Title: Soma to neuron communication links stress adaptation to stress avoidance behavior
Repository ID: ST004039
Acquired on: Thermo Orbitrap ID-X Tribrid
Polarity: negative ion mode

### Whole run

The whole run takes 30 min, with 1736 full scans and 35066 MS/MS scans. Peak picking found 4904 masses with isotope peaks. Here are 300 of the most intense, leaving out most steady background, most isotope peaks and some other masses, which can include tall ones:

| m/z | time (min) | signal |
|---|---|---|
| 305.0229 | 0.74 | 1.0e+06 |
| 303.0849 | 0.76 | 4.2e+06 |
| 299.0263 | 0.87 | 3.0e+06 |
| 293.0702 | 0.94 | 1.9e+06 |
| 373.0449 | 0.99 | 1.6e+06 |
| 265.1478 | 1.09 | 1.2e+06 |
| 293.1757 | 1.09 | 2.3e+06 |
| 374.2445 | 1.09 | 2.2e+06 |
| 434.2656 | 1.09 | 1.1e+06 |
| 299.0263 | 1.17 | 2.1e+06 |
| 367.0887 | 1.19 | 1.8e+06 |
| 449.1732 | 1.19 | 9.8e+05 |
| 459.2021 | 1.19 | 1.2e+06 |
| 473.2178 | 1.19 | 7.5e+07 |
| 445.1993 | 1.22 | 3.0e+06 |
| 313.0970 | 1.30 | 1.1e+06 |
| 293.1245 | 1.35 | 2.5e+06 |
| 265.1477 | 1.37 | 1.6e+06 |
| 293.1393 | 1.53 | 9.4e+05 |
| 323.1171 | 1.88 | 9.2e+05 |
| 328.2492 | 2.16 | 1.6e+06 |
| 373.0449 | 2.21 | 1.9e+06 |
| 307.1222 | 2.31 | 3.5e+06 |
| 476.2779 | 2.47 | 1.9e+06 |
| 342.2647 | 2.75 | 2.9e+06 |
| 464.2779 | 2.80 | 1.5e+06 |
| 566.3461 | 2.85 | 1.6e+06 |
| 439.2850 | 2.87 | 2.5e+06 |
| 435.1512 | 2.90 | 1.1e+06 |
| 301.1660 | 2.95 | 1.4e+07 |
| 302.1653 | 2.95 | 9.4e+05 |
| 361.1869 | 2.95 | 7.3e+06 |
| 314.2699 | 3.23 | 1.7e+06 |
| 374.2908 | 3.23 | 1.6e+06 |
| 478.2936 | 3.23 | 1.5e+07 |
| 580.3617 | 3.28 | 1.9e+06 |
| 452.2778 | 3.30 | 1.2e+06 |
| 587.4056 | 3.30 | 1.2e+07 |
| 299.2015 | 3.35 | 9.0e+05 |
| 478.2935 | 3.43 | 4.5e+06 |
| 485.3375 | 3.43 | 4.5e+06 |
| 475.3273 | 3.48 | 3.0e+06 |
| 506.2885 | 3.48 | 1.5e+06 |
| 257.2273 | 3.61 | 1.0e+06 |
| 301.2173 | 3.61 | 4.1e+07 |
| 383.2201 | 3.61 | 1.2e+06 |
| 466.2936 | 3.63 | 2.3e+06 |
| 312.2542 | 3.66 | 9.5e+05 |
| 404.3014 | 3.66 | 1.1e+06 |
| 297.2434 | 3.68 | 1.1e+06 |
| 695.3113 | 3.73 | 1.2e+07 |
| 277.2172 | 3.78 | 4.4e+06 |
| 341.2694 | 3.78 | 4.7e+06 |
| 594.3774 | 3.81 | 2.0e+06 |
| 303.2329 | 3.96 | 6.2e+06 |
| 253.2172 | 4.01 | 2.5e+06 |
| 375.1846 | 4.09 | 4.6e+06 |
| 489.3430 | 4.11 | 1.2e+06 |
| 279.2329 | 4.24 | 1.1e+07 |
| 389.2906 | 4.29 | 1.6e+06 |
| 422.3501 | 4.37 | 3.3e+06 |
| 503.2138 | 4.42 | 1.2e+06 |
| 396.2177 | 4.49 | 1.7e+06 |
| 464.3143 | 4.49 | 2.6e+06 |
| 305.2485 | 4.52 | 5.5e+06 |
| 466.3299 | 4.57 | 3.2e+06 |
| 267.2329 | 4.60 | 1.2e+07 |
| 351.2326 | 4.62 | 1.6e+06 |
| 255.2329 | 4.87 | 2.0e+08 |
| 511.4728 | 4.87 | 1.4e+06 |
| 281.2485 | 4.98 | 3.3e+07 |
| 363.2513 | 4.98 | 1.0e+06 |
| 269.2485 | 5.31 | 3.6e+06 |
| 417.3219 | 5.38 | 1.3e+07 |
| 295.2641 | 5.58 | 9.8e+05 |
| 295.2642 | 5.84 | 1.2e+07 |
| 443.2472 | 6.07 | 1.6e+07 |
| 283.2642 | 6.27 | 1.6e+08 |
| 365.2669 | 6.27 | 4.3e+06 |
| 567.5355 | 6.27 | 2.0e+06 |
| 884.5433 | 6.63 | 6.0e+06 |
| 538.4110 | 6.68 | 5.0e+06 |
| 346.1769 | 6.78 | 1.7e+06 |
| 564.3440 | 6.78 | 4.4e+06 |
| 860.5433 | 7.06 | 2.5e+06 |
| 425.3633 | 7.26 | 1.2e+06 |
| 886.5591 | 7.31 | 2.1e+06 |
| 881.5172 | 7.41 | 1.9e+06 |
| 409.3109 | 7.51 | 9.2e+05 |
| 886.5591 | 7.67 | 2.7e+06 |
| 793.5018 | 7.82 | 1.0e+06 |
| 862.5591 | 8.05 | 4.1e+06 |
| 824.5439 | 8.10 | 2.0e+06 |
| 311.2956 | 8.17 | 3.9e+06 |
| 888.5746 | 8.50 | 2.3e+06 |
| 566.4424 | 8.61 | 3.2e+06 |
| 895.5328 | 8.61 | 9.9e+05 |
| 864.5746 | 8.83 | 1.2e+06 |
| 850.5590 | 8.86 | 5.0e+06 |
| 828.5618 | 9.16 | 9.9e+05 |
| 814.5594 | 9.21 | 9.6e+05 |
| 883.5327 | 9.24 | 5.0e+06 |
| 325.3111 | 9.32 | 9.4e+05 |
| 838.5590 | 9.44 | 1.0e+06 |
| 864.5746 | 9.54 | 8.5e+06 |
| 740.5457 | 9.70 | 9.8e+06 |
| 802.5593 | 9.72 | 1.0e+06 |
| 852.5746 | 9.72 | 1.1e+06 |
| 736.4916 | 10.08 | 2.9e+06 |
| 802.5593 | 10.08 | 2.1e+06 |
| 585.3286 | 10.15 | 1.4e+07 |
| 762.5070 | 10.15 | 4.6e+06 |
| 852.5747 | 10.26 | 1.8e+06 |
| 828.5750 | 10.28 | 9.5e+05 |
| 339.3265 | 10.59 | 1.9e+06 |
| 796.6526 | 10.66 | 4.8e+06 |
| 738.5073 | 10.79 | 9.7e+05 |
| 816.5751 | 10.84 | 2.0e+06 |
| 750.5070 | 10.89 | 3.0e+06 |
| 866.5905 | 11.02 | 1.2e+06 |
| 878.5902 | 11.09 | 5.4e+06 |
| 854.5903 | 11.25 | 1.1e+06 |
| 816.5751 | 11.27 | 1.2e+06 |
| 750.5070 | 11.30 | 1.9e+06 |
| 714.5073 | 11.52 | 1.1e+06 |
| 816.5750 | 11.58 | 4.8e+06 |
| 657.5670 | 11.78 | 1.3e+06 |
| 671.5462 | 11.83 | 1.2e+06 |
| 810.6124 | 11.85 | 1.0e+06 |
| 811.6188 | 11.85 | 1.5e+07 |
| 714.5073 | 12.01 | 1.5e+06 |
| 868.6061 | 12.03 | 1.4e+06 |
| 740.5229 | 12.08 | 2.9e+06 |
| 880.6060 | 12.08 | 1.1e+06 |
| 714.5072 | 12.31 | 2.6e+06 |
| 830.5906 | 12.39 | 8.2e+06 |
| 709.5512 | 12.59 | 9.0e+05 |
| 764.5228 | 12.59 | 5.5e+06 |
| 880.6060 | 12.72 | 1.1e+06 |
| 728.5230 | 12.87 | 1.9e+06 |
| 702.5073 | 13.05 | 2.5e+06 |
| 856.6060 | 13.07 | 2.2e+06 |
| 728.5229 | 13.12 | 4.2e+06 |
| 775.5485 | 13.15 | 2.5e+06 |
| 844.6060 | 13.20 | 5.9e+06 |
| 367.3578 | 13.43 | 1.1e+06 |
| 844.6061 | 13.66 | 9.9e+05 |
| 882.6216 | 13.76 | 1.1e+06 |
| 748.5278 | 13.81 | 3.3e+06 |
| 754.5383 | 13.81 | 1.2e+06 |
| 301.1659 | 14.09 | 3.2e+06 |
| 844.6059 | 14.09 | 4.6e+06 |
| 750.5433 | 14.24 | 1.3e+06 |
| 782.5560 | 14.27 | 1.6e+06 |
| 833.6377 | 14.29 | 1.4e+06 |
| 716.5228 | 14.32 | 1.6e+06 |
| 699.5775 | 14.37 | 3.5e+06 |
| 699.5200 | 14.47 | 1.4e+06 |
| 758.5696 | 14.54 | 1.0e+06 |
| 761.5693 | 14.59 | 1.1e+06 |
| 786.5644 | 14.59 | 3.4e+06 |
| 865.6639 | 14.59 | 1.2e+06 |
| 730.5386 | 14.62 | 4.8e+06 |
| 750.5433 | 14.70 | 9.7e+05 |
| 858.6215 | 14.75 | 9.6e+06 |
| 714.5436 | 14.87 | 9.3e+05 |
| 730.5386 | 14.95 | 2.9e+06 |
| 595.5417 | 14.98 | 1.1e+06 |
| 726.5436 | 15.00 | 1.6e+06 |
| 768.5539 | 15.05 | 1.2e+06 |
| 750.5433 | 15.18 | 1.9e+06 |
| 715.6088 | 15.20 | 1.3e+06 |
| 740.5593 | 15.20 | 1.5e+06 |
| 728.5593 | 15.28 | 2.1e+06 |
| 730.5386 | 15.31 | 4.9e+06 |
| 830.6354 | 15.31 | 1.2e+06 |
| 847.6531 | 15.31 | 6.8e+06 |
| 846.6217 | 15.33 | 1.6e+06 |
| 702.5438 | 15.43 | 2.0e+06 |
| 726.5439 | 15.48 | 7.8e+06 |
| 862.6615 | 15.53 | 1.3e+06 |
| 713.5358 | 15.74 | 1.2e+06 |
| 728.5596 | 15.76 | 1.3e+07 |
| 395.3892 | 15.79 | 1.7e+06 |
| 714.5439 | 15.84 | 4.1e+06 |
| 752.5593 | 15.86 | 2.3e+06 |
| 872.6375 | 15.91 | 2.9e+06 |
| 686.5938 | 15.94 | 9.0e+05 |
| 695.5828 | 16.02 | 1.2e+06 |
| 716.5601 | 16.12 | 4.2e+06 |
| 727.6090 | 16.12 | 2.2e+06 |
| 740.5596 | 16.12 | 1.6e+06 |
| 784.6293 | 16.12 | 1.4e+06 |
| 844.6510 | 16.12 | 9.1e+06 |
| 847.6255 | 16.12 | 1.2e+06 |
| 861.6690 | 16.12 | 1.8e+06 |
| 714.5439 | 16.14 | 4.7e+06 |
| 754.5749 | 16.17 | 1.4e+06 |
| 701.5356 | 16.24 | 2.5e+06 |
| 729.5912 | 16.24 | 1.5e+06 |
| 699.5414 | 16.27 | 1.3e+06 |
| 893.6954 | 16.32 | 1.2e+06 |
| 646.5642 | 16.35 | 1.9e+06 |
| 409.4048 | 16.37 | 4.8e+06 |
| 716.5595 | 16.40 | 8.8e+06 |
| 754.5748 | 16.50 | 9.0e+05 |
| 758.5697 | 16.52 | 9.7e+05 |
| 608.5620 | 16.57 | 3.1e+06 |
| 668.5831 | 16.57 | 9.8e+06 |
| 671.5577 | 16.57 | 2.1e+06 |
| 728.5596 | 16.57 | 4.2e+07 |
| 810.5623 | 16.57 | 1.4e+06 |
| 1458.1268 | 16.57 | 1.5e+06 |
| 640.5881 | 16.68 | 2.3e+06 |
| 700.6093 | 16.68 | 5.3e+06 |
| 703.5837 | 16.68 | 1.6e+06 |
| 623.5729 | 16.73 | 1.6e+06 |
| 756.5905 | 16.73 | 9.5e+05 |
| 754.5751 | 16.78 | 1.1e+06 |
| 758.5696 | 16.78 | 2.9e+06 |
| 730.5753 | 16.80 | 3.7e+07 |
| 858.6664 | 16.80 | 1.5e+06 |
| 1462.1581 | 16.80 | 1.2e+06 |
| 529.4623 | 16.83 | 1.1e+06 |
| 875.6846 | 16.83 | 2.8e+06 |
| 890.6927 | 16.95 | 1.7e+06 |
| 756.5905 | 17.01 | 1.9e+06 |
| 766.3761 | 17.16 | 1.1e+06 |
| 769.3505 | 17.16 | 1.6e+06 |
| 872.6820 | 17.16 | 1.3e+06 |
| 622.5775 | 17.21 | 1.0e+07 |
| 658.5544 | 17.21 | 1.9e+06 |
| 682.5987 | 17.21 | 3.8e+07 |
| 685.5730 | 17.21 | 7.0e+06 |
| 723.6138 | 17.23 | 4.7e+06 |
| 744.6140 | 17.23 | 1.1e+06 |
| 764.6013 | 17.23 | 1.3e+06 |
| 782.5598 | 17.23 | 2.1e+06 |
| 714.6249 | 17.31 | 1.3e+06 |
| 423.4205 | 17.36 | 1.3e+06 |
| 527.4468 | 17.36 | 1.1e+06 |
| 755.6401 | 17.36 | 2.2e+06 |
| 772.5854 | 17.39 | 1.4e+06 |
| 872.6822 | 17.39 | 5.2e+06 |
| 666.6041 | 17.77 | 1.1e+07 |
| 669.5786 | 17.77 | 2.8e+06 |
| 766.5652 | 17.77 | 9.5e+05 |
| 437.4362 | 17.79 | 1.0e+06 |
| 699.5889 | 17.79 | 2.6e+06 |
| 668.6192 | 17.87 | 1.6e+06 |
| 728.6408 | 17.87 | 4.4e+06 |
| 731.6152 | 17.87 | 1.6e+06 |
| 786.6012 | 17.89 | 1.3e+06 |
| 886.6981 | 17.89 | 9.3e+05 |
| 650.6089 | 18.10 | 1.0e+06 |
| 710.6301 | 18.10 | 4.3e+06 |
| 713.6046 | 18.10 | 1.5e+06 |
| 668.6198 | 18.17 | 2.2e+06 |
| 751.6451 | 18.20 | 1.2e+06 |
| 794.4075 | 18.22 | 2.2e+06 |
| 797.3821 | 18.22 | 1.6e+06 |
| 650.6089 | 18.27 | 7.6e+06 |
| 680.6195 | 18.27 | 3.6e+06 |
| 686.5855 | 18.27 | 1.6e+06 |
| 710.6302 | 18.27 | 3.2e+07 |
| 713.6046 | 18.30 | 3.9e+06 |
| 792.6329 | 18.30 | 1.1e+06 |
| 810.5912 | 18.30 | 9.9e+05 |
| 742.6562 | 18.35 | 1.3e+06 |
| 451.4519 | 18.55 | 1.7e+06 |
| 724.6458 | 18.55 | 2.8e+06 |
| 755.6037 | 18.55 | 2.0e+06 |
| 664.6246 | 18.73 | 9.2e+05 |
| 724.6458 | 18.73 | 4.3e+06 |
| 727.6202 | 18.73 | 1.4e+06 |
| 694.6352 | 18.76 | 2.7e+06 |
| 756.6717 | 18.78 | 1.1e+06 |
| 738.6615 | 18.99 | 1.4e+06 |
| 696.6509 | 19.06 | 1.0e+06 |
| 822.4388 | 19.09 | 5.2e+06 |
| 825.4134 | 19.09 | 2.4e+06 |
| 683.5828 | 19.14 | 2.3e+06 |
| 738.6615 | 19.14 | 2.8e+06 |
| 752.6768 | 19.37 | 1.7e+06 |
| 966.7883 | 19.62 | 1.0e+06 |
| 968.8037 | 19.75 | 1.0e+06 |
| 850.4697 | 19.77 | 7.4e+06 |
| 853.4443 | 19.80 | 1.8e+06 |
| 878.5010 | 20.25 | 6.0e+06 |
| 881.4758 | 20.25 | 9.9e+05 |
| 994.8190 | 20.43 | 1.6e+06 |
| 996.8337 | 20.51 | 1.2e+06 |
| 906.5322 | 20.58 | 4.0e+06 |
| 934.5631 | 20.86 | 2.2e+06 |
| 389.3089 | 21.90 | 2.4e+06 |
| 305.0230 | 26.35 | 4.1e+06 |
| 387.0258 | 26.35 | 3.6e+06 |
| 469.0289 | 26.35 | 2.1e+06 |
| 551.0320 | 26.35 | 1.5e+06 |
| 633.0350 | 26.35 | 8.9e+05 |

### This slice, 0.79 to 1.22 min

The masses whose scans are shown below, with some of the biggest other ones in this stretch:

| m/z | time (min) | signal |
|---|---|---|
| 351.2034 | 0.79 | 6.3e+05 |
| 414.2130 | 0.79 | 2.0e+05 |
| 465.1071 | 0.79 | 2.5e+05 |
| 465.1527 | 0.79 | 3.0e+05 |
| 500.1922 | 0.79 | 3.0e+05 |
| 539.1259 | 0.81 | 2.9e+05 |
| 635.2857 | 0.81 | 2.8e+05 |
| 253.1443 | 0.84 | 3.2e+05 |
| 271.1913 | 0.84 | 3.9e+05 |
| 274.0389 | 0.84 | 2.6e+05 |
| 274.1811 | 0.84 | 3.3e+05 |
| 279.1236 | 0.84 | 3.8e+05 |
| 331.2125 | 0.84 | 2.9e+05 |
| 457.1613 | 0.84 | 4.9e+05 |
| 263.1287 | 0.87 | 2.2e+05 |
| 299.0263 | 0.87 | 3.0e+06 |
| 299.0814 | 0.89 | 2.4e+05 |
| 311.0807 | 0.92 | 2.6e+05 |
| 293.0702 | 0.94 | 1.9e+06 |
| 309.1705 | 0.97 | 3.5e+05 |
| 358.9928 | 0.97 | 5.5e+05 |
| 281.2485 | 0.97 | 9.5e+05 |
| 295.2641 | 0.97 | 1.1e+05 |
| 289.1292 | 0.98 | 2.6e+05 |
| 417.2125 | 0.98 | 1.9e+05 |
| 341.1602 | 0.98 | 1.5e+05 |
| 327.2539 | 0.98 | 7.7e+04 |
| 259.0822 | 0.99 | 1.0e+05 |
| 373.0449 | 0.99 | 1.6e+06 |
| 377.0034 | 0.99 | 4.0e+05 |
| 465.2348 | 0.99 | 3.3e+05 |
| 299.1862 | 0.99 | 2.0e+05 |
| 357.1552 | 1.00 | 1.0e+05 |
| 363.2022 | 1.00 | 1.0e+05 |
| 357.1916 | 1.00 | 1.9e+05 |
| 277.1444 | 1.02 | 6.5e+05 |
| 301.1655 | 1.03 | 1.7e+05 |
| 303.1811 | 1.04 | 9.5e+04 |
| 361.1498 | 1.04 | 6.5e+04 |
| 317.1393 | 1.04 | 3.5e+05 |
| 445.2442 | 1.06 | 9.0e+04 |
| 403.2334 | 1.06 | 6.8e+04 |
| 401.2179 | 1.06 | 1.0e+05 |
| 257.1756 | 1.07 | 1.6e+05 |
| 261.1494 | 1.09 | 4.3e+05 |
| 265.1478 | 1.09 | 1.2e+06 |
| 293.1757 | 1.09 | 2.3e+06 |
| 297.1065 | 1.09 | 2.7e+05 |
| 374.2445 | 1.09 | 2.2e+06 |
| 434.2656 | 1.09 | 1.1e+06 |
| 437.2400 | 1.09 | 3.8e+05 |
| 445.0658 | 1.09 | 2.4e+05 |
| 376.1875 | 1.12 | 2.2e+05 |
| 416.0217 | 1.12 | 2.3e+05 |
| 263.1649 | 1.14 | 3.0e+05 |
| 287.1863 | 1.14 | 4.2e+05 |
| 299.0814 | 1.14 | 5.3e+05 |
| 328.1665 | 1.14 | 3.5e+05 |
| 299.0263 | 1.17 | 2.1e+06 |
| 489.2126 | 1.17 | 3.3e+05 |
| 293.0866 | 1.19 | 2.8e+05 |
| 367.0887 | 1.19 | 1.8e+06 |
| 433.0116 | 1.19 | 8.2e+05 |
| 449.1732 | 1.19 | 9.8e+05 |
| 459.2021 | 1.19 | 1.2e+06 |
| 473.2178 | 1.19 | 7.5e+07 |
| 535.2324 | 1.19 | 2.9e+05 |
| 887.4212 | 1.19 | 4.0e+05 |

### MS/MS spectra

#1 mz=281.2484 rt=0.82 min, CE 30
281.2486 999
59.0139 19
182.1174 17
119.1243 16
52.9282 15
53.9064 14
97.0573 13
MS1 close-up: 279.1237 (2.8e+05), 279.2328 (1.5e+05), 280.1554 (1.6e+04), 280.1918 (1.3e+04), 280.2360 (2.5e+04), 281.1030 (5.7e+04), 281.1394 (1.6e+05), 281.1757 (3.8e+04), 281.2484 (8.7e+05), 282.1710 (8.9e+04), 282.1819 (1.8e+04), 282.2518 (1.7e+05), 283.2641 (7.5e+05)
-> Best ion formula, uncertain: C18H33O2-.

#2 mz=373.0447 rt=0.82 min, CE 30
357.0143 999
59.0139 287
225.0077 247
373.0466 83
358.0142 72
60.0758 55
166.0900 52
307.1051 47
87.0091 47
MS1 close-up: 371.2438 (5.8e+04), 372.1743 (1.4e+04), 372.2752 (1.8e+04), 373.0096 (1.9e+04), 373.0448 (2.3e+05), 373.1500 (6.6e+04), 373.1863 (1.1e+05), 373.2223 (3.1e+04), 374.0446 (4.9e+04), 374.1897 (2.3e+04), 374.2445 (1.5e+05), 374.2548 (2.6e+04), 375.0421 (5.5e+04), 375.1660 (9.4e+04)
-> Candidate ion formulas, none certain: C12H13N4O8S- 0.12. The spectrum may be mixed.

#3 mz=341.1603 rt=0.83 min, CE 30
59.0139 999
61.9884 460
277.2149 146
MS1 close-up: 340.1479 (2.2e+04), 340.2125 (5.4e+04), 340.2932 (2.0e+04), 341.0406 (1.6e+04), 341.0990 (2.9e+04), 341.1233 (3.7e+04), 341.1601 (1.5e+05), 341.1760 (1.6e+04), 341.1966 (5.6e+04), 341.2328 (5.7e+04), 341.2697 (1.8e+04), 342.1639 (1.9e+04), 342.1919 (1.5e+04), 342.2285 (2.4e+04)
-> Best ion formula, uncertain: C17H25O7-. The spectrum may be mixed.
Peaks: m/z 59.0139 C2H3O2-

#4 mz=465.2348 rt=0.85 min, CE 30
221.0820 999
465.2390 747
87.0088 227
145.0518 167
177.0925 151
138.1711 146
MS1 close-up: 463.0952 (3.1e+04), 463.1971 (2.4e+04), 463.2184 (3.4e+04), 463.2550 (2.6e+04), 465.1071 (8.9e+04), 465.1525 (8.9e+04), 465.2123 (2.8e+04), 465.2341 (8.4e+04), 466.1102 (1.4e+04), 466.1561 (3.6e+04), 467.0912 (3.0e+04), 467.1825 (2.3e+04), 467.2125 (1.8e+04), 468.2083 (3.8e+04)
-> Candidate ion formulas, none certain: C22H33N4O7- 0.28. The spectrum may be mixed.

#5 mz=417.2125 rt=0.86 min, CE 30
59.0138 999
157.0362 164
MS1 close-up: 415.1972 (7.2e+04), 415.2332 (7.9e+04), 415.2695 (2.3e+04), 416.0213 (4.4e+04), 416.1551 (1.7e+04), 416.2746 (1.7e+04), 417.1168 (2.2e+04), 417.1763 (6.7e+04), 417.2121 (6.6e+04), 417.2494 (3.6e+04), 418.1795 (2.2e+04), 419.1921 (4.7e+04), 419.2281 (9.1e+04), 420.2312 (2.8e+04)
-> The ion is C20H33O9-. This scan alone may not settle the call. The spectrum may be mixed.
Peaks: m/z 59.0138 C2H3O2-

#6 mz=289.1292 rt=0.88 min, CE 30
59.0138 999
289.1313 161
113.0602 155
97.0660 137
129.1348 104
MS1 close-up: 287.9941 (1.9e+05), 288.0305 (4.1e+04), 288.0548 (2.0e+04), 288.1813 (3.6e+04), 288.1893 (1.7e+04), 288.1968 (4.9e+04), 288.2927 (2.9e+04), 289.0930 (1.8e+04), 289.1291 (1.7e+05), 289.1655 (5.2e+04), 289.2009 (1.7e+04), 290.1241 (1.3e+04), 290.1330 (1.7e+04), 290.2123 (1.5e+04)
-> The ion is C13H21O7-.
Peaks: m/z 289.1313 C13H21O7- (precursor); m/z 113.0602 C6H9O2- (C7H12O5 lost); m/z 97.0660 C6H9O- (C7H12O6 lost); m/z 59.0138 C2H3O2-

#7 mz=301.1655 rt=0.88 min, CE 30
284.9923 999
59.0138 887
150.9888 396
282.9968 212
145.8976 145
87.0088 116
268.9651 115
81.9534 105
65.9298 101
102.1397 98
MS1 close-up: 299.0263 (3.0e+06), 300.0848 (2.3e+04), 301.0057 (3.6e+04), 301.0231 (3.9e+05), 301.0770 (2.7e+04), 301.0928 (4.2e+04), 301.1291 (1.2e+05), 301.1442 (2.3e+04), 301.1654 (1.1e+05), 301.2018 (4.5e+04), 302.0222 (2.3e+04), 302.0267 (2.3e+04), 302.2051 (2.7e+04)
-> Best ion formula, uncertain: C15H25O6-. The spectrum may be mixed.

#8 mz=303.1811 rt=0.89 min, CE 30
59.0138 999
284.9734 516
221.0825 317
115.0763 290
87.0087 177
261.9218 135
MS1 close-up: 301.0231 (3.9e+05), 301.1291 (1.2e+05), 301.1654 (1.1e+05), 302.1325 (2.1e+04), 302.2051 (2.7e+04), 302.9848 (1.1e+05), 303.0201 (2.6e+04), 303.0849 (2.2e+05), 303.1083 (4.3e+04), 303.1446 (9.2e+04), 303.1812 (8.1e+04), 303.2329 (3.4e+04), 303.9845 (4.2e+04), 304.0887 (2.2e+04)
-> Best ion formula, uncertain: C15H27O6-. The spectrum may be mixed.
Peaks: m/z 115.0763 C6H11O2- (C9H16O4 lost); m/z 87.0087 C3H3O3-; m/z 59.0138 C2H3O2-

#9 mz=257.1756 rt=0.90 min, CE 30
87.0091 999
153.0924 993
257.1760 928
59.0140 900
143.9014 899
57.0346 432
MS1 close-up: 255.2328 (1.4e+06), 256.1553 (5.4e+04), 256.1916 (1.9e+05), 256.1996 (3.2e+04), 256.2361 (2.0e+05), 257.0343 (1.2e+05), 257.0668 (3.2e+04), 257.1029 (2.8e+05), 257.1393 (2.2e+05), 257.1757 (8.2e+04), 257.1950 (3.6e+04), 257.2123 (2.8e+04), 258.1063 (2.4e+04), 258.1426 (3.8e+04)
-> Best ion formula, uncertain: C14H25O4-. The spectrum may be mixed.
Peaks: m/z 257.1760 C14H25O4- (precursor); m/z 153.0924 C9H13O2- (C5H12O2 lost); m/z 87.0091 C3H3O3- (C11H22O lost); m/z 59.0140 C2H3O2- (C12H22O2 lost); m/z 57.0346 C3H5O-

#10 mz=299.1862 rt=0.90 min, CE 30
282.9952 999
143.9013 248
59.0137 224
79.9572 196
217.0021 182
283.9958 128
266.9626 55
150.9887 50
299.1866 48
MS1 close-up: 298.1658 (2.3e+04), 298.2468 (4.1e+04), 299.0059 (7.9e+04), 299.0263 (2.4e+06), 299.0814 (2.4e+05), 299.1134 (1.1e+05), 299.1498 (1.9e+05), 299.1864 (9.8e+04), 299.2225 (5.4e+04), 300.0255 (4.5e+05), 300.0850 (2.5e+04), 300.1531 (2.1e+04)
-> Best ion formula, uncertain: C16H27O5-. This ion alone may not settle the call. The spectrum may be mixed.

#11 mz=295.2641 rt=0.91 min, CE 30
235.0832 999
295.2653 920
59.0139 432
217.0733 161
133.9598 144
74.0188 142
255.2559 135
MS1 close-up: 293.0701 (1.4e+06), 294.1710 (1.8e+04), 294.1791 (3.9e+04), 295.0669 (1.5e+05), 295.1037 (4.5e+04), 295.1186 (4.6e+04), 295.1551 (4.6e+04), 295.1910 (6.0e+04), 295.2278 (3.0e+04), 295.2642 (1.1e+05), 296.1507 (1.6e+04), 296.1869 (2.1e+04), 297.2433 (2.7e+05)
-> Best ion formula, uncertain: C19H35O2-. This scan alone may not settle the call. The spectrum may be mixed.

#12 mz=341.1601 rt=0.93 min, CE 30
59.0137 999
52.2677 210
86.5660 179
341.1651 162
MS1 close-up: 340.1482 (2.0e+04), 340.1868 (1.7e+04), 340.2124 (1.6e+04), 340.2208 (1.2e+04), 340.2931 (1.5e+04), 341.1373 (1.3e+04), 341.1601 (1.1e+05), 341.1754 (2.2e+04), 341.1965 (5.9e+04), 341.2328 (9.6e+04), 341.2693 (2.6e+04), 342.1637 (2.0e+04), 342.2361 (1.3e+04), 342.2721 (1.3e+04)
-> The ion is C17H25O7-. This scan alone may not settle the call. The spectrum may be mixed.
Peaks: m/z 59.0137 C2H3O2-

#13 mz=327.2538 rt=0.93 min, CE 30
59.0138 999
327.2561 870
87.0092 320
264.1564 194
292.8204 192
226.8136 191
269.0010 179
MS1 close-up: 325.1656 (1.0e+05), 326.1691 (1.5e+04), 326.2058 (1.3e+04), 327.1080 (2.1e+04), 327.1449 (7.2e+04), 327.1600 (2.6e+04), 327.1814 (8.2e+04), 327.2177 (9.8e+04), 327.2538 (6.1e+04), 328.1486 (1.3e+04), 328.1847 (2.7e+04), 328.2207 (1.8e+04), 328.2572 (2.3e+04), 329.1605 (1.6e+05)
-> Candidate ion formulas, none certain: C19H35O4- 0.71. If C19H35O4-: fragments: 87.0092 C3H3O3-, 59.0138 C2H3O2-. The spectrum may be mixed.

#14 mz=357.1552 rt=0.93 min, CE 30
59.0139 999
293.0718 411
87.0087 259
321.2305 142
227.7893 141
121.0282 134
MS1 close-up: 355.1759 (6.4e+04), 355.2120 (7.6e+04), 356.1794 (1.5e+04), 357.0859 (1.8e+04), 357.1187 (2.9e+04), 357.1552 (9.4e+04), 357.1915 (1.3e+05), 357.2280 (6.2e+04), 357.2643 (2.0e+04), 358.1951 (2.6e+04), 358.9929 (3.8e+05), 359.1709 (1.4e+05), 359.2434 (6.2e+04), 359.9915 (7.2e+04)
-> Best ion formula, uncertain: C17H25O8-. The spectrum may be mixed.
Peaks: m/z 87.0087 C3H3O3-; m/z 59.0139 C2H3O2-

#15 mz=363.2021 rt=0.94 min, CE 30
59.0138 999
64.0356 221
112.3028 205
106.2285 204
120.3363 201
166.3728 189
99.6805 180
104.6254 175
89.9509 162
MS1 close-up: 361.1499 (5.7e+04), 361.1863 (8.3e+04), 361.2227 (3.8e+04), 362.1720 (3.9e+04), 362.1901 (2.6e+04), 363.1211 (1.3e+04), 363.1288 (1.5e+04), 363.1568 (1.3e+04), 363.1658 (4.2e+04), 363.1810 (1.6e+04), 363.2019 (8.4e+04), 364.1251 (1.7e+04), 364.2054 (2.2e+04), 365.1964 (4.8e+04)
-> Best ion formula, uncertain: C17H31O8-. Some main peaks are unassigned, so the spectrum may be mixed. The spectrum may be mixed.

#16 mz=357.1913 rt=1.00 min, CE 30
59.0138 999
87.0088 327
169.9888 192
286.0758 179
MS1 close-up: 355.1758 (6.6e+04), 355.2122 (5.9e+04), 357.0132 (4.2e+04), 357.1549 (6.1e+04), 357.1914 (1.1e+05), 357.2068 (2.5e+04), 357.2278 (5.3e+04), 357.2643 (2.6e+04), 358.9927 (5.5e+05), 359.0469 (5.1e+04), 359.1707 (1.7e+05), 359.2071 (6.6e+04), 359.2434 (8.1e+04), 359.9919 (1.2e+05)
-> The ion is C18H29O7-.
Peaks: m/z 87.0088 C3H3O3-; m/z 59.0138 C2H3O2-

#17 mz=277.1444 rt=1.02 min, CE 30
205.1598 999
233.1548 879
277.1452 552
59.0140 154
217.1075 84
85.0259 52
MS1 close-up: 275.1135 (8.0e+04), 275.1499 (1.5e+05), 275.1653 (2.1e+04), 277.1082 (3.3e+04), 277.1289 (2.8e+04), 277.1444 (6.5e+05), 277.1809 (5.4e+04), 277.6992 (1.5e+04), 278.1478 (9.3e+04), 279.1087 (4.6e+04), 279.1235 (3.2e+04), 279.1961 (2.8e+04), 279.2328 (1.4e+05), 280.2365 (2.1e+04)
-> C16H21O4-; most likely C16H22O4 as [M-H]-. No structure assigned.
Peaks: m/z 277.1452 C16H21O4- (precursor); m/z 233.1548 C15H21O2- (CO2 lost); m/z 205.1598 C14H21O- (C2O3 lost); m/z 59.0140 C2H3O2-
Chance of each structure for C16H22O4 [M-H]-: CC1(C)CCCC2(C)C3C(=CCC12)C(=O)OC3OC=O 0.12; Octyl hydrogen phthalate, CCCCCCCCOC(=O)c1ccccc1C(=O)O 0.03; CC1=C(C(=O)C(=O)O)C(C)(C=O)CC2CC(C)(C)CC12 0.03; not listed 0.82

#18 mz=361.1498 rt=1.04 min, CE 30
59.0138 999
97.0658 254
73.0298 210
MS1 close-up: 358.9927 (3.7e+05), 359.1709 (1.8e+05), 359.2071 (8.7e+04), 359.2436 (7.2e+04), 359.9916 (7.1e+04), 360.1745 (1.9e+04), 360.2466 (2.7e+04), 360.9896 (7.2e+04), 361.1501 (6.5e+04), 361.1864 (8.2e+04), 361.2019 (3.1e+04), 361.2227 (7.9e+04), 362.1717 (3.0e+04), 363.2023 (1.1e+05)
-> The ion is C16H25O9-.
Peaks: m/z 97.0658 C6H9O-; m/z 73.0298 C3H5O2-; m/z 59.0138 C2H3O2-

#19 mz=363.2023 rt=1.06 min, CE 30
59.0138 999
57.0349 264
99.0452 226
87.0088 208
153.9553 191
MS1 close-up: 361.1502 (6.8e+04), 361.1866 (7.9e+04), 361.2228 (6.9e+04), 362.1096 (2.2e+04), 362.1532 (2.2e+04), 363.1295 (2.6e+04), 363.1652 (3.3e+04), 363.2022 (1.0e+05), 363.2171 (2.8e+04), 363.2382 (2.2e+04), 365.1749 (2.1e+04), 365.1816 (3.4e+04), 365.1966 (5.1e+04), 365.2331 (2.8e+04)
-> The ion is C17H31O8-.
Peaks: m/z 99.0452 C5H7O2-; m/z 87.0088 C3H3O3-; m/z 59.0138 C2H3O2-; m/z 57.0349 C3H5O-

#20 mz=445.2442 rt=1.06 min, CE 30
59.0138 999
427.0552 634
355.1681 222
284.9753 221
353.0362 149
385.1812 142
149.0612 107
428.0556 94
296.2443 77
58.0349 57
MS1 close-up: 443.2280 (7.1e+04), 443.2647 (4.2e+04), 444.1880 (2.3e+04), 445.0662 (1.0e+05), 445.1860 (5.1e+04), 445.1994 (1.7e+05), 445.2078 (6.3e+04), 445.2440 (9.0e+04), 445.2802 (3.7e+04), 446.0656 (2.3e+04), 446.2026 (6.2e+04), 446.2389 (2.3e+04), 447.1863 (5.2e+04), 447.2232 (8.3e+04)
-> Best ion formula, uncertain: C22H37O9-. This ion alone may not settle the call. Some main peaks are unassigned, so the spectrum may be mixed. The spectrum may be mixed.

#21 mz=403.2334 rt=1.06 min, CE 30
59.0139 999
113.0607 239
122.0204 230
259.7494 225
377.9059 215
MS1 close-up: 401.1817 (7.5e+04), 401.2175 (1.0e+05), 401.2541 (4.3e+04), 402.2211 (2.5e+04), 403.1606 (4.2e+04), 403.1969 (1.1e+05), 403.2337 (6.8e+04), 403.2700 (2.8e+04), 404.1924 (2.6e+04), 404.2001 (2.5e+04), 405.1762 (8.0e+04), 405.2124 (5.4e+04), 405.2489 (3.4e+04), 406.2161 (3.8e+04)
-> The ion is C20H35O8-.
Peaks: m/z 113.0607 C6H9O2-; m/z 59.0139 C2H3O2-

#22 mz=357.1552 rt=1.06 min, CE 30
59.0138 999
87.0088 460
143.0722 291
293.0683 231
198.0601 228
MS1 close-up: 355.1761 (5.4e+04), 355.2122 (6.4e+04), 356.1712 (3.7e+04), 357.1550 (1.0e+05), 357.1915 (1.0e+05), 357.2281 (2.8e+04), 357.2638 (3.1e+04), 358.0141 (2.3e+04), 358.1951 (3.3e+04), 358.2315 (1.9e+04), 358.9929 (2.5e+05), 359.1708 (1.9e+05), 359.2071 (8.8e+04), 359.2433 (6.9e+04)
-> Best ion formula, uncertain: C17H25O8-. The spectrum may be mixed.
Peaks: m/z 143.0722 C7H11O3-; m/z 87.0088 C3H3O3-; m/z 59.0138 C2H3O2-

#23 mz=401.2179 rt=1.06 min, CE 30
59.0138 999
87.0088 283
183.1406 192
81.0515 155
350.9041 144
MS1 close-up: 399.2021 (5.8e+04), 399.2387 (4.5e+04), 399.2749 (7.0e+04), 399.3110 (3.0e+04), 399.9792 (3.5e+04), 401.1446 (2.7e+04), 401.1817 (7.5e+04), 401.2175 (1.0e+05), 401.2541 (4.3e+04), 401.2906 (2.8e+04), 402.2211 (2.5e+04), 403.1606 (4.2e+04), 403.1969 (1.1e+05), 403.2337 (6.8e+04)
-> Best ion formula, uncertain: C20H33O8-. The spectrum may be mixed.
Peaks: m/z 87.0088 C3H3O3-; m/z 59.0138 C2H3O2-

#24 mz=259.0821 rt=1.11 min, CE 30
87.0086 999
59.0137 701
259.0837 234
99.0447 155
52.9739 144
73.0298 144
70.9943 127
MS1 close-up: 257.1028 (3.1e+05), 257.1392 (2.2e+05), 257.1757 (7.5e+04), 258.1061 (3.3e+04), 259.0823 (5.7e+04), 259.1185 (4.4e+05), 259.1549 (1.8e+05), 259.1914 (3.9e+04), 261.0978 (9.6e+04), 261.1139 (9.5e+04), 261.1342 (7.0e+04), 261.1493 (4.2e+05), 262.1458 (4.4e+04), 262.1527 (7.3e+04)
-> The ion is C11H15O7-.
Peaks: m/z 259.0837 C11H15O7- (precursor); m/z 99.0447 C5H7O2- (C6H8O5 lost); m/z 87.0086 C3H3O3- (C8H12O4 lost); m/z 73.0298 C3H5O2- (C8H10O5 lost); m/z 59.0137 C2H3O2-

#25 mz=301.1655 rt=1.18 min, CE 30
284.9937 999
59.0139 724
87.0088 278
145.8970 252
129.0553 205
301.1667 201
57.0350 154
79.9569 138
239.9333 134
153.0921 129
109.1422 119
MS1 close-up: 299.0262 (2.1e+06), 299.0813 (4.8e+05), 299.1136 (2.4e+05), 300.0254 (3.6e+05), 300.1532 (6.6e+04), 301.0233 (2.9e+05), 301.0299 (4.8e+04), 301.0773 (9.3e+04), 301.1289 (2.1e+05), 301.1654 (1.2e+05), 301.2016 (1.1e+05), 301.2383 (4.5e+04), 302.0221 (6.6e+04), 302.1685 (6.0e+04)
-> No annotation. The spectrum may be mixed.

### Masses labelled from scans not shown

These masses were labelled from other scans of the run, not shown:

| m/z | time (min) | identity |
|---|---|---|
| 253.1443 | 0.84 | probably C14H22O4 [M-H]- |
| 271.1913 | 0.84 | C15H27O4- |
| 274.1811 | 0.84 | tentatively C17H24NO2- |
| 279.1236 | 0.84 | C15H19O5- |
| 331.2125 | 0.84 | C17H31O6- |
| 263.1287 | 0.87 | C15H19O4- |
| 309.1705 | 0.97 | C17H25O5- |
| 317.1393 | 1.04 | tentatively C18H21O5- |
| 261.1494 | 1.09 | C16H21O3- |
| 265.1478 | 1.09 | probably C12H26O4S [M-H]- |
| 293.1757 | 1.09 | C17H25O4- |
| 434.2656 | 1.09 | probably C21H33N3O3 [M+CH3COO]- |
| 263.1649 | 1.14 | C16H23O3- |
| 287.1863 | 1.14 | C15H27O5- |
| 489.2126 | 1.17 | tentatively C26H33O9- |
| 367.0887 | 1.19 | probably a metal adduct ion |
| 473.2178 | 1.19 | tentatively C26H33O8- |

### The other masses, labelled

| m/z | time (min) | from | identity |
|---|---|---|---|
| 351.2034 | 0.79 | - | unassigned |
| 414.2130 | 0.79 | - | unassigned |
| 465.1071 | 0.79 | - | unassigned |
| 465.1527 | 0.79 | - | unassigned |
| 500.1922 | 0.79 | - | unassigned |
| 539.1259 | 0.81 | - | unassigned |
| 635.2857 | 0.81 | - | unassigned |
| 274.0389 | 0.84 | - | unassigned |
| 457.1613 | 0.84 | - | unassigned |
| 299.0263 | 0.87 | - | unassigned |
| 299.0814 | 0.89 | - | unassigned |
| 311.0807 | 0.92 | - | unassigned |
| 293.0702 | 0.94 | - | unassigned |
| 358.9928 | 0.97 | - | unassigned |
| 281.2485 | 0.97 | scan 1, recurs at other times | tentatively C18H33O2- (perhaps background, or a peak's tail) |
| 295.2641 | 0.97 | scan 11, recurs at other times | tentatively C19H35O2- (the spectrum may be mixed) (perhaps background, or a peak's tail) |
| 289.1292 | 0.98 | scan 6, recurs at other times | C13H21O7- (perhaps background, or a peak's tail) |
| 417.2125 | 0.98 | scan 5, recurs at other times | probably C20H33O9- (the spectrum may be mixed) (perhaps background, or a peak's tail) |
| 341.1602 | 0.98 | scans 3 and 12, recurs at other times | tentatively C17H25O7- (the spectrum may be mixed) (perhaps background, or a peak's tail) |
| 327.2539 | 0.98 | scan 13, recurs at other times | unassigned (perhaps background, or a peak's tail) |
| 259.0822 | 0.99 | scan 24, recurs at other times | C11H15O7- (perhaps background, or a peak's tail) |
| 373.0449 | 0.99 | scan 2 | unassigned |
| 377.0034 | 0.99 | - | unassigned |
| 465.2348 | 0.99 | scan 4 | unassigned |
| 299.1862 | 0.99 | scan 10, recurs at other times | tentatively C16H27O5- (the spectrum may be mixed) (perhaps background, or a peak's tail) |
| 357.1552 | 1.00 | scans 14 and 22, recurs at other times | tentatively C17H25O8- (the spectrum may be mixed) (perhaps background, or a peak's tail) |
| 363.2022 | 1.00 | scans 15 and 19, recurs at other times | tentatively C17H31O8- (the spectrum may be mixed) (perhaps background, or a peak's tail) |
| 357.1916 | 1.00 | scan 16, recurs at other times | C18H29O7- (perhaps background, or a peak's tail) |
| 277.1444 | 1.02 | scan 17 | probably C16H22O4 [M-H]- |
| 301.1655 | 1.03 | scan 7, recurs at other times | tentatively C15H25O6- (the spectrum may be mixed) (perhaps background, or a peak's tail) |
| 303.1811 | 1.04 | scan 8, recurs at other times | tentatively C15H27O6- (the spectrum may be mixed) (perhaps background, or a peak's tail) |
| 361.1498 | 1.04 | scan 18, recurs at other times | C16H25O9- (perhaps background, or a peak's tail) |
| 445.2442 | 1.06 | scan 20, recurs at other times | tentatively C22H37O9- (the spectrum may be mixed) (perhaps background, or a peak's tail) |
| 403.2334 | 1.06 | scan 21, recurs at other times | C20H35O8- (perhaps background, or a peak's tail) |
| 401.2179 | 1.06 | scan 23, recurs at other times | tentatively C20H33O8- (the spectrum may be mixed) (perhaps background, or a peak's tail) |
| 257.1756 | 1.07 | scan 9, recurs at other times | tentatively C14H25O4- (the spectrum may be mixed) (perhaps background, or a peak's tail) |
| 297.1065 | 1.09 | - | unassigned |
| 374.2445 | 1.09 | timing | probably [M-H]- of the molecule that gives 434.2656 (C21H33N3O3) |
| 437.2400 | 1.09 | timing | probably [M+NO3]- of the molecule that gives 434.2656 (C21H33N3O3) |
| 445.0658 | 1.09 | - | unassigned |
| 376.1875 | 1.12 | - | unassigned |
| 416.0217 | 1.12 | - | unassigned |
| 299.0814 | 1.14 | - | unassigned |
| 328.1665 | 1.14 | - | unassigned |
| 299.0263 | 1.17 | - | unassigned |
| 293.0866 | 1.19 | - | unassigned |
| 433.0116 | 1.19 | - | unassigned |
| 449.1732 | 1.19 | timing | probably [M+Cl]- of the molecule that gives 473.2178 (tentatively C24H30O6) |
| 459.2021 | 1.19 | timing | probably [M+HCOO]- of the molecule that gives 473.2178 (tentatively C24H30O6) |
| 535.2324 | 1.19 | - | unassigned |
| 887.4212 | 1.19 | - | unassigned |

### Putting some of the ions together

- At 1.09 min, 3 masses probably come from one molecule, C21H33N3O3: 434.2656 [M+CH3COO]-, 374.2445 [M-H]- and 437.2400 [M+NO3]-.
- At 1.19 min, 3 masses probably come from one molecule, C24H30O6: 473.2178 [M+CH3COO]-, 459.2021 [M+HCOO]- and 449.1732 [M+Cl]-.